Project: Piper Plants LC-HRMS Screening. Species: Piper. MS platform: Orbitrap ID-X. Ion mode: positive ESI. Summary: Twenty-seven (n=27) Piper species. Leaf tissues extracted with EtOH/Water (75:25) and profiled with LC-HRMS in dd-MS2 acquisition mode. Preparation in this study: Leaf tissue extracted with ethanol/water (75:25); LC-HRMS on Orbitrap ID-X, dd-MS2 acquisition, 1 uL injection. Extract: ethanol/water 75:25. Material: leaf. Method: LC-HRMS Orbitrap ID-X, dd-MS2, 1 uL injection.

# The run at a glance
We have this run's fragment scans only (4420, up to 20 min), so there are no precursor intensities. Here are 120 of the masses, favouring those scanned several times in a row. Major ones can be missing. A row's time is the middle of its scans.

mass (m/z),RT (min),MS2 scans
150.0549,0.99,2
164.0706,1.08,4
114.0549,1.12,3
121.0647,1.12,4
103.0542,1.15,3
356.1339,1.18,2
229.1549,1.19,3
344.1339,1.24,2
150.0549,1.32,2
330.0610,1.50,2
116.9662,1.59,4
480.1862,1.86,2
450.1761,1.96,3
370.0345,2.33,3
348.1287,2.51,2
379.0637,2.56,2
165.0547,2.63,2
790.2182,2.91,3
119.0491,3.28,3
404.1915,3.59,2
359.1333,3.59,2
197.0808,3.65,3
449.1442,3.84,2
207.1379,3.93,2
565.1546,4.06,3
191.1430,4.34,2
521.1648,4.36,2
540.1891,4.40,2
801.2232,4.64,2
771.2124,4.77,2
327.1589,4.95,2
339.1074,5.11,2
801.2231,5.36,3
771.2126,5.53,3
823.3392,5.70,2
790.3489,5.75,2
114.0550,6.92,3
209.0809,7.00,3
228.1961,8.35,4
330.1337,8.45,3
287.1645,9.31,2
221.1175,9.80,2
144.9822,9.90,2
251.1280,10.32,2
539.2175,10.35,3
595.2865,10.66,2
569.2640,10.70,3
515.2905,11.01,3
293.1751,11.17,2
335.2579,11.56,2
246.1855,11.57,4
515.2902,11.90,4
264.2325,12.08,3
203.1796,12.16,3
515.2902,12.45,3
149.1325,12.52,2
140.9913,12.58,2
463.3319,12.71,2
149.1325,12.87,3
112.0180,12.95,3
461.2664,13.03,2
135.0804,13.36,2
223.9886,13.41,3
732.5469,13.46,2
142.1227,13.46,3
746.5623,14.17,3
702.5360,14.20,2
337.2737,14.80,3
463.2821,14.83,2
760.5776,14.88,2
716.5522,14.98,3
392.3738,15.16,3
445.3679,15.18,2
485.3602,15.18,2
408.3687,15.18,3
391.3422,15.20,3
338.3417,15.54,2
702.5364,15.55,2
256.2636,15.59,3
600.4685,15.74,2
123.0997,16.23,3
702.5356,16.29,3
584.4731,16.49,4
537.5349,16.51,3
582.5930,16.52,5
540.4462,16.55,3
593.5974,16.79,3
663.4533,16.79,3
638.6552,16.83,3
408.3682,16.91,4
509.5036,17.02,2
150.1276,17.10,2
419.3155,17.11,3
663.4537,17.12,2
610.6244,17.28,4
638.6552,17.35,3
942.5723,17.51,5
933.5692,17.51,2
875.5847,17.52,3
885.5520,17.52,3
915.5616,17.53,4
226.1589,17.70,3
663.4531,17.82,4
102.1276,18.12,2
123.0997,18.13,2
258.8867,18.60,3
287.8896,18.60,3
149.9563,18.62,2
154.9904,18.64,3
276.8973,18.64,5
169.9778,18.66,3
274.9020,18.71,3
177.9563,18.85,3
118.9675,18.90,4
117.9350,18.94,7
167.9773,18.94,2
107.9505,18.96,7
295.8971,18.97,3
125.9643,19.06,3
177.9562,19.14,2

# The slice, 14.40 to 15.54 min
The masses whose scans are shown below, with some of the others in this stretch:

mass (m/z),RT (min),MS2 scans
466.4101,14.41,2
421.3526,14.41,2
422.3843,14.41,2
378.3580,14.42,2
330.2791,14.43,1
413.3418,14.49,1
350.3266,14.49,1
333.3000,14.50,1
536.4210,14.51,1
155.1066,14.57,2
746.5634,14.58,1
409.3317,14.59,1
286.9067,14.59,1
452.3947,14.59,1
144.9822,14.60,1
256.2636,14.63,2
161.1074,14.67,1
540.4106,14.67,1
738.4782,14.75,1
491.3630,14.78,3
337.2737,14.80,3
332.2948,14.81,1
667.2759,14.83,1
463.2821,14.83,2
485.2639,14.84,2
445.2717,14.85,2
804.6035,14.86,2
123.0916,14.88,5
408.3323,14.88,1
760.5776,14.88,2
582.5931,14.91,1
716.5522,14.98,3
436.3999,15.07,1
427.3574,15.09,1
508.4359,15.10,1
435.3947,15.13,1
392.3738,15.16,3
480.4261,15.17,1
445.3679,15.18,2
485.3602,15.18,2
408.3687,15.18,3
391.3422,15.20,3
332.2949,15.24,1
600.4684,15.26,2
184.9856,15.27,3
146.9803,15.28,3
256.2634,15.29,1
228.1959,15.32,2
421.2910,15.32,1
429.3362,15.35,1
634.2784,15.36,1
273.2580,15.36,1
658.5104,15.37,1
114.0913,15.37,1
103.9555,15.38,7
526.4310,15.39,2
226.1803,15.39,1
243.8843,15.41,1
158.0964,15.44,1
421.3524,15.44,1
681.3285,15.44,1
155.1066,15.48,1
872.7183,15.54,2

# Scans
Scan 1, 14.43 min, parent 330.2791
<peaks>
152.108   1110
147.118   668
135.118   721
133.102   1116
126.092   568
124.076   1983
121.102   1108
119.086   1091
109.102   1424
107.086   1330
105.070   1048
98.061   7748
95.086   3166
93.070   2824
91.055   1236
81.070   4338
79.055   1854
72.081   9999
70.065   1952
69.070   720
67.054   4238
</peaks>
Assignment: A weak lead: FA 18:4 amide of pyrrolidine, C22H35NO, [M+H]+. Estimated probability 0.64.
Peaks:
- 67.054 = C5H7+
- 69.070 = C5H9+
- 70.065 = C4H8N+
- 72.081 = C4H10N+
- 79.055 = C6H7+
- 81.070 = C6H9+
- 91.055 = C7H7+
- 93.070 = C7H9+
- 95.086 = C7H11+
- 98.061 = C5H8NO+
- 105.070 = C8H9+
- 107.086 = C8H11+
- 109.102 = C8H13+
- 119.086 = C9H11+
- 121.102 = C9H13+
- 124.076 = C7H10NO+

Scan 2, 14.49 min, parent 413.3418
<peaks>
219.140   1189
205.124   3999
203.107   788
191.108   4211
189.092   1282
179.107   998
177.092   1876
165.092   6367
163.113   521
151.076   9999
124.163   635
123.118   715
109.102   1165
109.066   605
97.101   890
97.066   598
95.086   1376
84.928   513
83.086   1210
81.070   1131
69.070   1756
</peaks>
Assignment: Low-mass fragments fit 109.102 C8H13+, 97.101 C7H13+, 95.086 C7H11+, 83.086 C6H11+, 81.070 C6H9+, 69.070 C5H9+.

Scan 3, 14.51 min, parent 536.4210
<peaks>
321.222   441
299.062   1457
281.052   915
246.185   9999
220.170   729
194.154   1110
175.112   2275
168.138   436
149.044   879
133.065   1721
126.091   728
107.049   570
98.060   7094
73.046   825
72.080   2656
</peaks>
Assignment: Low-mass fragments fit 149.044 C5H9O5+, 126.091 C7H12NO+, 107.049 C7H7O+, 98.060 C5H8NO+, 72.080 C4H10N+. Formula candidates: C34H54N3O2+ 0.31.

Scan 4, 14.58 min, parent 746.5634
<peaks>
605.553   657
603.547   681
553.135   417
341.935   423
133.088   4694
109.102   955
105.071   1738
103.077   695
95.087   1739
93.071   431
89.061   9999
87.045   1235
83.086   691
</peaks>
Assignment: Ion formula probably C37H80NO13+. A better scan would help confirm this.

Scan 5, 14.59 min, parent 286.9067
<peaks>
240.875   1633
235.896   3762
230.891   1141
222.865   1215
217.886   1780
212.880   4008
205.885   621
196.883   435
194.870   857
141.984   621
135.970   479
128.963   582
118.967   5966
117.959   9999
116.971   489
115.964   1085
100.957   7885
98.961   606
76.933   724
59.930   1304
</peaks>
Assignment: Reads as inorganic or metal-containing ion. Estimated probability 0.80.

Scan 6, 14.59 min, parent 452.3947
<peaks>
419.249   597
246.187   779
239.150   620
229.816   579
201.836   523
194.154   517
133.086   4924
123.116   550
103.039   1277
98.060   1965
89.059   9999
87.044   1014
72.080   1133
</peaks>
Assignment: Likely formula C24H50O6 ([M+NH4]+, ion C24H54NO6+). Estimated probability 0.77.
Possible structures for C24H50O6 [M+NH4]+ (probability):
- CCCCCCCCCCCCCCOCCOCCOCCOCCOCCO, p=0.53
- other, p=0.47
Peaks:
- 87.044 = C4H7O2+
- 103.039 = C4H7O3+
- 123.116 = C9H15+
- 194.154 = C12H20NO+

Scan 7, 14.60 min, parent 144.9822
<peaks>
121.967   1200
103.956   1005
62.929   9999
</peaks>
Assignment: Reads as inorganic or metal-containing ion. Estimated probability 0.80.

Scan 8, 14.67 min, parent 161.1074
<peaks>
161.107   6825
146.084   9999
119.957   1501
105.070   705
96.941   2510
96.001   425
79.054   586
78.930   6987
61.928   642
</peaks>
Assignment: Likely formula C10H12N2 ([M+H]+, ion C10H13N2+).

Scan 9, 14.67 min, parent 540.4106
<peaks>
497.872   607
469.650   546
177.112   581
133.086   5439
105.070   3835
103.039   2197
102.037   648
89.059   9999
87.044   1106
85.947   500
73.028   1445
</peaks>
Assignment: Likely formula C27H54O9 ([M+NH4]+, ion C27H58NO9+). Estimated probability 0.72.
Possible structures for C27H54O9 [M+NH4]+ (probability):
- CCCCCCCCCCCCC(=O)OCCOCCOCCOCCOCCOCCOCCO (in silico), p=0.13
- other, p=0.87
Peaks:
- 73.028 = C3H5O2+
- 87.044 = C4H7O2+
- 89.059 = C4H9O2+
- 103.039 = C4H7O3+
- 105.070 = C8H9+
- 133.086 = C6H13O3+
- 177.112 = C8H17O4+

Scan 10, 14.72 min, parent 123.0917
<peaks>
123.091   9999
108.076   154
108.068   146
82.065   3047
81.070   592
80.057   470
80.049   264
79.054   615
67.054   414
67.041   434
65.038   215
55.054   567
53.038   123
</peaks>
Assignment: Formula candidates: C7H11N2+ 0.87. The first would be C7H10N2 as [M+H]+. If C7H11N2+: fragments: 82.065 C5H8N+, 81.070 C6H9+, 80.049 C5H6N+, 79.054 C6H7+, 67.054 C5H7+, 65.038 C5H5+, 55.054 C4H7+, 53.038 C4H5+. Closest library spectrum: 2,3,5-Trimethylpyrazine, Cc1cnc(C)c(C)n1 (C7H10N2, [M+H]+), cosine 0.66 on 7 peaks; too weak to name it.

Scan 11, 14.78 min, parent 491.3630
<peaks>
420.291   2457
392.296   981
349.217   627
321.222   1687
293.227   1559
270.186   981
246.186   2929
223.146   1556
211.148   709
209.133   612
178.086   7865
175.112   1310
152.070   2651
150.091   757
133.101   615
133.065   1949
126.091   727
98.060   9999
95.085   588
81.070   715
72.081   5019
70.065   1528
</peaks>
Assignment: Ion formula probably C32H47N2O2+. A better scan would help confirm this. Estimated probability 0.71.
Peaks:
- 70.065 = C4H8N+
- 72.081 = C4H10N+
- 81.070 = C6H9+
- 95.085 = C7H11+
- 98.060 = C5H8NO+
- 126.091 = C7H12NO+
- 133.065 = C9H9O+
- 133.101 = C10H13+
- 150.091 = C9H12NO+
- 152.070 = C8H10NO2+
- 175.112 = C12H15O+
- 178.086 = C10H12NO2+
- 209.133 = C16H17+
- 211.148 = C16H19+
- 246.186 = C16H24NO+
- 321.222 = C23H29O+
- 349.217 = C24H29O2+

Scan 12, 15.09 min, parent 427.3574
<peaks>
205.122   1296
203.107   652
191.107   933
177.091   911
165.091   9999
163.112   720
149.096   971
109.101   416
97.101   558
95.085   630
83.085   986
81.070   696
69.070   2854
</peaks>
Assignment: Composition C29H47O2+; not identified further. Estimated probability 0.99.
Peaks:
- 69.070 = C5H9+
- 81.070 = C6H9+
- 83.085 = C6H11+
- 95.085 = C7H11+
- 97.101 = C7H13+
- 109.101 = C8H13+
- 149.096 = C10H13O+
- 163.112 = C11H15O+
- 165.091 = C10H13O2+
- 177.091 = C11H13O2+
- 191.107 = C12H15O2+
- 203.107 = C13H15O2+
- 205.122 = C13H17O2+

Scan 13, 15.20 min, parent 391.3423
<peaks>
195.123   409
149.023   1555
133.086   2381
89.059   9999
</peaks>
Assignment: Likely formula C22H46O5 ([M+H]+, ion C22H47O5+). Estimated probability 0.99.
Possible structures for C22H46O5 [M+H]+ (probability):
- 2-[2-[2-(2-tetradecoxyethoxy)ethoxy]ethoxy]ethanol, CCCCCCCCCCCCCCOCCOCCOCCOCCO, p=0.48
- CCCCCCCCCCC(C)CCOCCOCCOCCOCCO (in silico), p=0.03
- other, p=0.49
Peaks:
- 195.123 = C8H19O5+

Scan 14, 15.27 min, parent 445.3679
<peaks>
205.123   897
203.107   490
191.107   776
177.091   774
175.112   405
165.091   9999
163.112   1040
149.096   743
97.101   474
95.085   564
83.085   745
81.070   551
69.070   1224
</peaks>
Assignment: Composition C29H49O3+; not identified further. Estimated probability 1.00. Likely class: Prenol lipids.
Peaks:
- 69.070 = C5H9+
- 81.070 = C6H9+
- 83.085 = C6H11+
- 95.085 = C7H11+
- 97.101 = C7H13+
- 149.096 = C10H13O+
- 163.112 = C11H15O+
- 165.091 = C10H13O2+
- 175.112 = C12H15O+
- 177.091 = C11H13O2+
- 191.107 = C12H15O2+
- 203.107 = C13H15O2+
- 205.123 = C13H17O2+

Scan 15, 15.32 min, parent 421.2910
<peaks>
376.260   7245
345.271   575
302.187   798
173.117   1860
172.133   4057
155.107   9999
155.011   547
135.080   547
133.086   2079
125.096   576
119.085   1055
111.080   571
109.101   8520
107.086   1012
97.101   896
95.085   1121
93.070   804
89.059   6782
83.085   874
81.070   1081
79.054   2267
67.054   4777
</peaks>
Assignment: Low-mass fragments fit 173.117 C9H17O3+, 172.133 C9H18NO2+, 155.107 C9H15O2+, 135.080 C9H11O+, 133.086 C6H13O3+, 125.096 C8H13O+, 119.085 C9H11+, 111.080 C7H11O+, 109.101 C8H13+, 107.086 C8H11+, 97.101 C7H13+, 95.085 C7H11+, 93.070 C7H9+, 89.059 C4H9O2+, 83.085 C6H11+, 81.070 C6H9+, 79.054 C6H7+, 67.054 C5H7+.

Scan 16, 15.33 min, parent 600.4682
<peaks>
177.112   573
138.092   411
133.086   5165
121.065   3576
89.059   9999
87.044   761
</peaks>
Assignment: [M+NH4]+ of C30H62O10; probably Polidocanol, CCCCCCCCCCCCOCCOCCOCCOCCOCCOCCOCCOCCOCCO or a near isomer. Estimated probability 0.70.
Peaks:
- 87.044 = C4H7O2+
- 89.059 = C4H9O2+
- 121.065 = C8H9O+
- 133.086 = C6H13O3+
- 177.112 = C8H17O4+

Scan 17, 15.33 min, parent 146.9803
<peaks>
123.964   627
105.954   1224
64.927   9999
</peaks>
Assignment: Reads as inorganic or metal-containing ion. A better scan would help confirm this. Estimated probability 0.78.

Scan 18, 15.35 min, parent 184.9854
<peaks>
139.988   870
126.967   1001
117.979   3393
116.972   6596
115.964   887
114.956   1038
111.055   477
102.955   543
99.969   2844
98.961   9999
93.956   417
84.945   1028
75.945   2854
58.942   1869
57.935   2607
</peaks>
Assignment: Reads as inorganic or metal-containing ion. Estimated probability 0.80.

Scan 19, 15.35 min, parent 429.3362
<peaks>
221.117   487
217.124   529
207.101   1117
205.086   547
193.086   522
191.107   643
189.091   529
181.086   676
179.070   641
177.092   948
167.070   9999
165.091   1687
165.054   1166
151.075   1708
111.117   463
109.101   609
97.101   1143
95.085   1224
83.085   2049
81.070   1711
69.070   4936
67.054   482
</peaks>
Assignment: Composition C28H45O3+; not identified further. Estimated probability 0.99. Likely class: Prenol lipids.
Peaks:
- 67.054 = C5H7+
- 69.070 = C5H9+
- 81.070 = C6H9+
- 83.085 = C6H11+
- 95.085 = C7H11+
- 97.101 = C7H13+
- 109.101 = C8H13+
- 111.117 = C8H15+
- 151.075 = C9H11O2+
- 165.054 = C9H9O3+
- 165.091 = C10H13O2+
- 167.070 = C9H11O3+
- 179.070 = C10H11O3+
- 181.086 = C10H13O3+
- 189.091 = C12H13O2+
- 191.107 = C12H15O2+
- 193.086 = C11H13O3+
- 205.086 = C12H13O3+
- 207.101 = C12H15O3+
- 221.117 = C13H17O3+

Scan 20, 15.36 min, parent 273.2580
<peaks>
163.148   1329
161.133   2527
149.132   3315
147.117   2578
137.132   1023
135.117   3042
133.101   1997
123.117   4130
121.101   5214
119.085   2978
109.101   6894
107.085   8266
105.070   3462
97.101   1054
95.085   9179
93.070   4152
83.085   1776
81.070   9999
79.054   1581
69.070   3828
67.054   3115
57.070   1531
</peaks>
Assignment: Composition C20H33+; not identified further. Estimated probability 1.00.
Peaks:
- 57.070 = C4H9+
- 67.054 = C5H7+
- 69.070 = C5H9+
- 79.054 = C6H7+
- 81.070 = C6H9+
- 83.085 = C6H11+
- 93.070 = C7H9+
- 95.085 = C7H11+
- 97.101 = C7H13+
- 105.070 = C8H9+
- 107.085 = C8H11+
- 109.101 = C8H13+
- 119.085 = C9H11+
- 121.101 = C9H13+
- 123.117 = C9H15+
- 133.101 = C10H13+
- 135.117 = C10H15+
- 137.132 = C10H17+
- 147.117 = C11H15+
- 149.132 = C11H17+
- 161.133 = C12H17+
- 163.148 = C12H19+

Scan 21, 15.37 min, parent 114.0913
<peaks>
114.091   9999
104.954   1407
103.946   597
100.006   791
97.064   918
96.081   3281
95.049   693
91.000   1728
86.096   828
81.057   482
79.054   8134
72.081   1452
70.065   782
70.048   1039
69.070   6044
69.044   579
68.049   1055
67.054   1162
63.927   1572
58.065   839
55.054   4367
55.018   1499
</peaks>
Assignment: Composition C6H12NO+; not identified further. Estimated probability 1.00.
Peaks:
- 55.018 = C3H3O+ (loss of C3H9N)
- 55.054 = C4H7+ (loss of C2H5NO)
- 58.065 = C3H8N+ (loss of C3H4O)
- 67.054 = C5H7+ (loss of CH5NO)
- 68.049 = C4H6N+ (loss of C2H6O)
- 69.070 = C5H9+ (loss of CH3NO)
- 70.065 = C4H8N+ (loss of C2H4O)
- 72.081 = C4H10N+ (loss of C2H2O)
- 79.054 = C6H7+ (loss of H2O + NH3)
- 86.096 = C5H12N+ (loss of CO)
- 96.081 = C6H10N+ (loss of H2O)
- 97.064 = C6H9O+ (loss of NH3)
- 114.091 = C6H12NO+ precursor

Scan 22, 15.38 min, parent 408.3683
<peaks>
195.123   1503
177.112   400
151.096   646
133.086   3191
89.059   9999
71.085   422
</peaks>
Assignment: Comes out with scan 13, and the two masses fit one molecule, C22H46O5, as [M+H]+ there and [M+NH4]+ here. [M+NH4]+ of C22H46O5; a weak lead is 2-[2-[2-(2-tetradecoxyethoxy)ethoxy]ethoxy]ethanol, CCCCCCCCCCCCCCOCCOCCOCCOCCO or something close to it. Estimated probability 0.65.
Peaks:
- 71.085 = C5H11+
- 151.096 = C6H15O4+
- 195.123 = C8H19O5+

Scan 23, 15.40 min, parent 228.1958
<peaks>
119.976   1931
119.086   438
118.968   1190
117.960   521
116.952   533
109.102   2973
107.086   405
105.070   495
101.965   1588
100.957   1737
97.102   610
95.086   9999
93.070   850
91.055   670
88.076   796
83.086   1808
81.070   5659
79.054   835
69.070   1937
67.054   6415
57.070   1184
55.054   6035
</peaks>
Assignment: Composition C13H26NO2+; not identified further. Estimated probability 1.00.
Peaks:
- 55.054 = C4H7+
- 57.070 = C4H9+
- 67.054 = C5H7+
- 69.070 = C5H9+
- 79.054 = C6H7+
- 81.070 = C6H9+
- 83.086 = C6H11+
- 88.076 = C4H10NO+
- 91.055 = C7H7+
- 93.070 = C7H9+
- 95.086 = C7H11+
- 97.102 = C7H13+
- 105.070 = C8H9+
- 107.086 = C8H11+
- 109.102 = C8H13+
- 119.086 = C9H11+

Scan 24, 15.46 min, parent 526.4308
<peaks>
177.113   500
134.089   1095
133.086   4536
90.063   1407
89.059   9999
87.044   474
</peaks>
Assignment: Likely formula C27H56O8 ([M+NH4]+, ion C27H60NO8+). Estimated probability 0.89.
Possible structures for C27H56O8 [M+NH4]+ (probability):
- CCCCCCCCCCCCCOCCOCCOCCOCCOCCOCCOCCO, p=0.18
- CCCCCCCCCCCC(C)OCCOCCOCCOCCOCCOCCOCCO (in silico), p=0.06
- other, p=0.76
Peaks:
- 87.044 = C4H7O2+

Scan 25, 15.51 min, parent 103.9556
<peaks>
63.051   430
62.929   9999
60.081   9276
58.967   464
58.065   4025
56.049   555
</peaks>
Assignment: No annotation.

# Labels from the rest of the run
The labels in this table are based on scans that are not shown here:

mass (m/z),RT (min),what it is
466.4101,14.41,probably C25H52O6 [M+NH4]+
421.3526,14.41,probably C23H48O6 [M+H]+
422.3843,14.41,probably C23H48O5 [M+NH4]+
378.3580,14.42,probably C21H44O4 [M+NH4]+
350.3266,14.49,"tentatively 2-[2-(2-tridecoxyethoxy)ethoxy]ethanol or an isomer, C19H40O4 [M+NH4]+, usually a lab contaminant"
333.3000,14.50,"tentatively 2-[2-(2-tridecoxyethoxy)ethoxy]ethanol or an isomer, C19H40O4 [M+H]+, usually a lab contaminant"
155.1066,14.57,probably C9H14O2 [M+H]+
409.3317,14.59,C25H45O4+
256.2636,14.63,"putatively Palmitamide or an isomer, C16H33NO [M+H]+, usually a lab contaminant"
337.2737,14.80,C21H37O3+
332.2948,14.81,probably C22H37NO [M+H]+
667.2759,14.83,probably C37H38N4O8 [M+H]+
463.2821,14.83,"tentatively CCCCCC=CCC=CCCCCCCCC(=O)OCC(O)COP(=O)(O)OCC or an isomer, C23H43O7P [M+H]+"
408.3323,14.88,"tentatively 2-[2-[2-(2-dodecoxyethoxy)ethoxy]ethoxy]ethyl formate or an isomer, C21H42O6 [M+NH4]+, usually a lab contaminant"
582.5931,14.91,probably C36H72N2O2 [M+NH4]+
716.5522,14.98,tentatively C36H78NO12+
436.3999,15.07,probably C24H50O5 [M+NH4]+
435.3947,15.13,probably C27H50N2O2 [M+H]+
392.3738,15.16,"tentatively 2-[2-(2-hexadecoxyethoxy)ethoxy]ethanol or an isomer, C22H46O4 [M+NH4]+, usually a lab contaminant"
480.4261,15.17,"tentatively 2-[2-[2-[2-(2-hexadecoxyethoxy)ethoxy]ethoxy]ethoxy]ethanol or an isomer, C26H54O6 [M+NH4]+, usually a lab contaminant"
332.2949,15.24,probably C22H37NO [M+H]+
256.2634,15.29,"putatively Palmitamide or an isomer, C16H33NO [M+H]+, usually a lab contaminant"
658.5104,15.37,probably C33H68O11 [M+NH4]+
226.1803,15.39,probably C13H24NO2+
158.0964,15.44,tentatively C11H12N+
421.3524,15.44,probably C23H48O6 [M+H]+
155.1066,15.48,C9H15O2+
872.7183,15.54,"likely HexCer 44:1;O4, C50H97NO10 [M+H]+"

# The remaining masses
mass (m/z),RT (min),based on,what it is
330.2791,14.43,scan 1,"tentatively FA 18:4 amide of pyrrolidine, C22H35NO [M+H]+"
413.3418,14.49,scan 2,not assigned
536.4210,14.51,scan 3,not assigned
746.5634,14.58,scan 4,tentatively C37H80NO13+
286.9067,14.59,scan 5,probably an inorganic or metal-containing ion
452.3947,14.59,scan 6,probably C24H50O6 [M+NH4]+
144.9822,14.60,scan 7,probably an inorganic or metal-containing ion
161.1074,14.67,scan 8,probably C10H12N2 [M+H]+
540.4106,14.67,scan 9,probably C27H54O9 [M+NH4]+
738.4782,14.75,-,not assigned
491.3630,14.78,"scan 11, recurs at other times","tentatively C32H47N2O2+ (perhaps background, or a peak's tail)"
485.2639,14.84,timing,probably [M+Na]+ of the molecule that gives 463.2821 (tentatively CCCCCC=CCC=CCCCCCCCC(=O)OCC(O)COP(=O)(O)OCC or an isomer)
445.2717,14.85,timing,probably [M+H-H2O]+ of the molecule that gives 463.2821 (tentatively CCCCCC=CCC=CCCCCCCCC(=O)OCC(O)COP(=O)(O)OCC or an isomer)
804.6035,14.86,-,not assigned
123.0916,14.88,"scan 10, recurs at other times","not assigned (perhaps background, or a peak's tail)"
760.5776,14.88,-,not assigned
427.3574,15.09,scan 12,C29H47O2+
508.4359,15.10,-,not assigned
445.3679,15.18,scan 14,C29H49O3+
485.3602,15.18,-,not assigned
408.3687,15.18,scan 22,"tentatively 2-[2-[2-(2-tetradecoxyethoxy)ethoxy]ethoxy]ethanol or an isomer, C22H46O5 [M+NH4]+, usually a lab contaminant"
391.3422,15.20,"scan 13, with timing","probably [M+H]+ of the molecule that gives 408.3687 (C22H46O5), usually a lab contaminant"
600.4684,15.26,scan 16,"likely Polidocanol or an isomer, C30H62O10 [M+NH4]+, usually a lab contaminant"
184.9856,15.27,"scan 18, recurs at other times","probably an inorganic or metal-containing ion (perhaps background, or a peak's tail)"
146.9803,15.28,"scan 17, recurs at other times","probably an inorganic or metal-containing ion (perhaps background, or a peak's tail)"
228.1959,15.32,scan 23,C13H26NO2+
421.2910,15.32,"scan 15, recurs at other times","not assigned (perhaps background, or a peak's tail)"
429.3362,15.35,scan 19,C28H45O3+
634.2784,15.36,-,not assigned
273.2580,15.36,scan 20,C20H33+
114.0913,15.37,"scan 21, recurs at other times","C6H12NO+ (perhaps background, or a peak's tail)"
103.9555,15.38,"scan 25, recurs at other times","not assigned (perhaps background, or a peak's tail)"
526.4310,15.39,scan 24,probably C27H56O8 [M+NH4]+
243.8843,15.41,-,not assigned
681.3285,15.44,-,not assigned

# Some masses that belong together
- At 14.83 min, 3 masses probably come from one molecule, tentatively CCCCCC=CCC=CCCCCCCCC(=O)OCC(O)COP(=O)(O)OCC or an isomer (C23H43O7P): 463.2821 [M+H]+, 485.2639 [M+Na]+ and 445.2717 [M+H-H2O]+.
- At 15.18 min, 2 masses probably come from one molecule, tentatively 2-[2-[2-(2-tetradecoxyethoxy)ethoxy]ethoxy]ethanol or an isomer (C22H46O5), usually a lab contaminant: 408.3687 [M+NH4]+ and 391.3422 [M+H]+.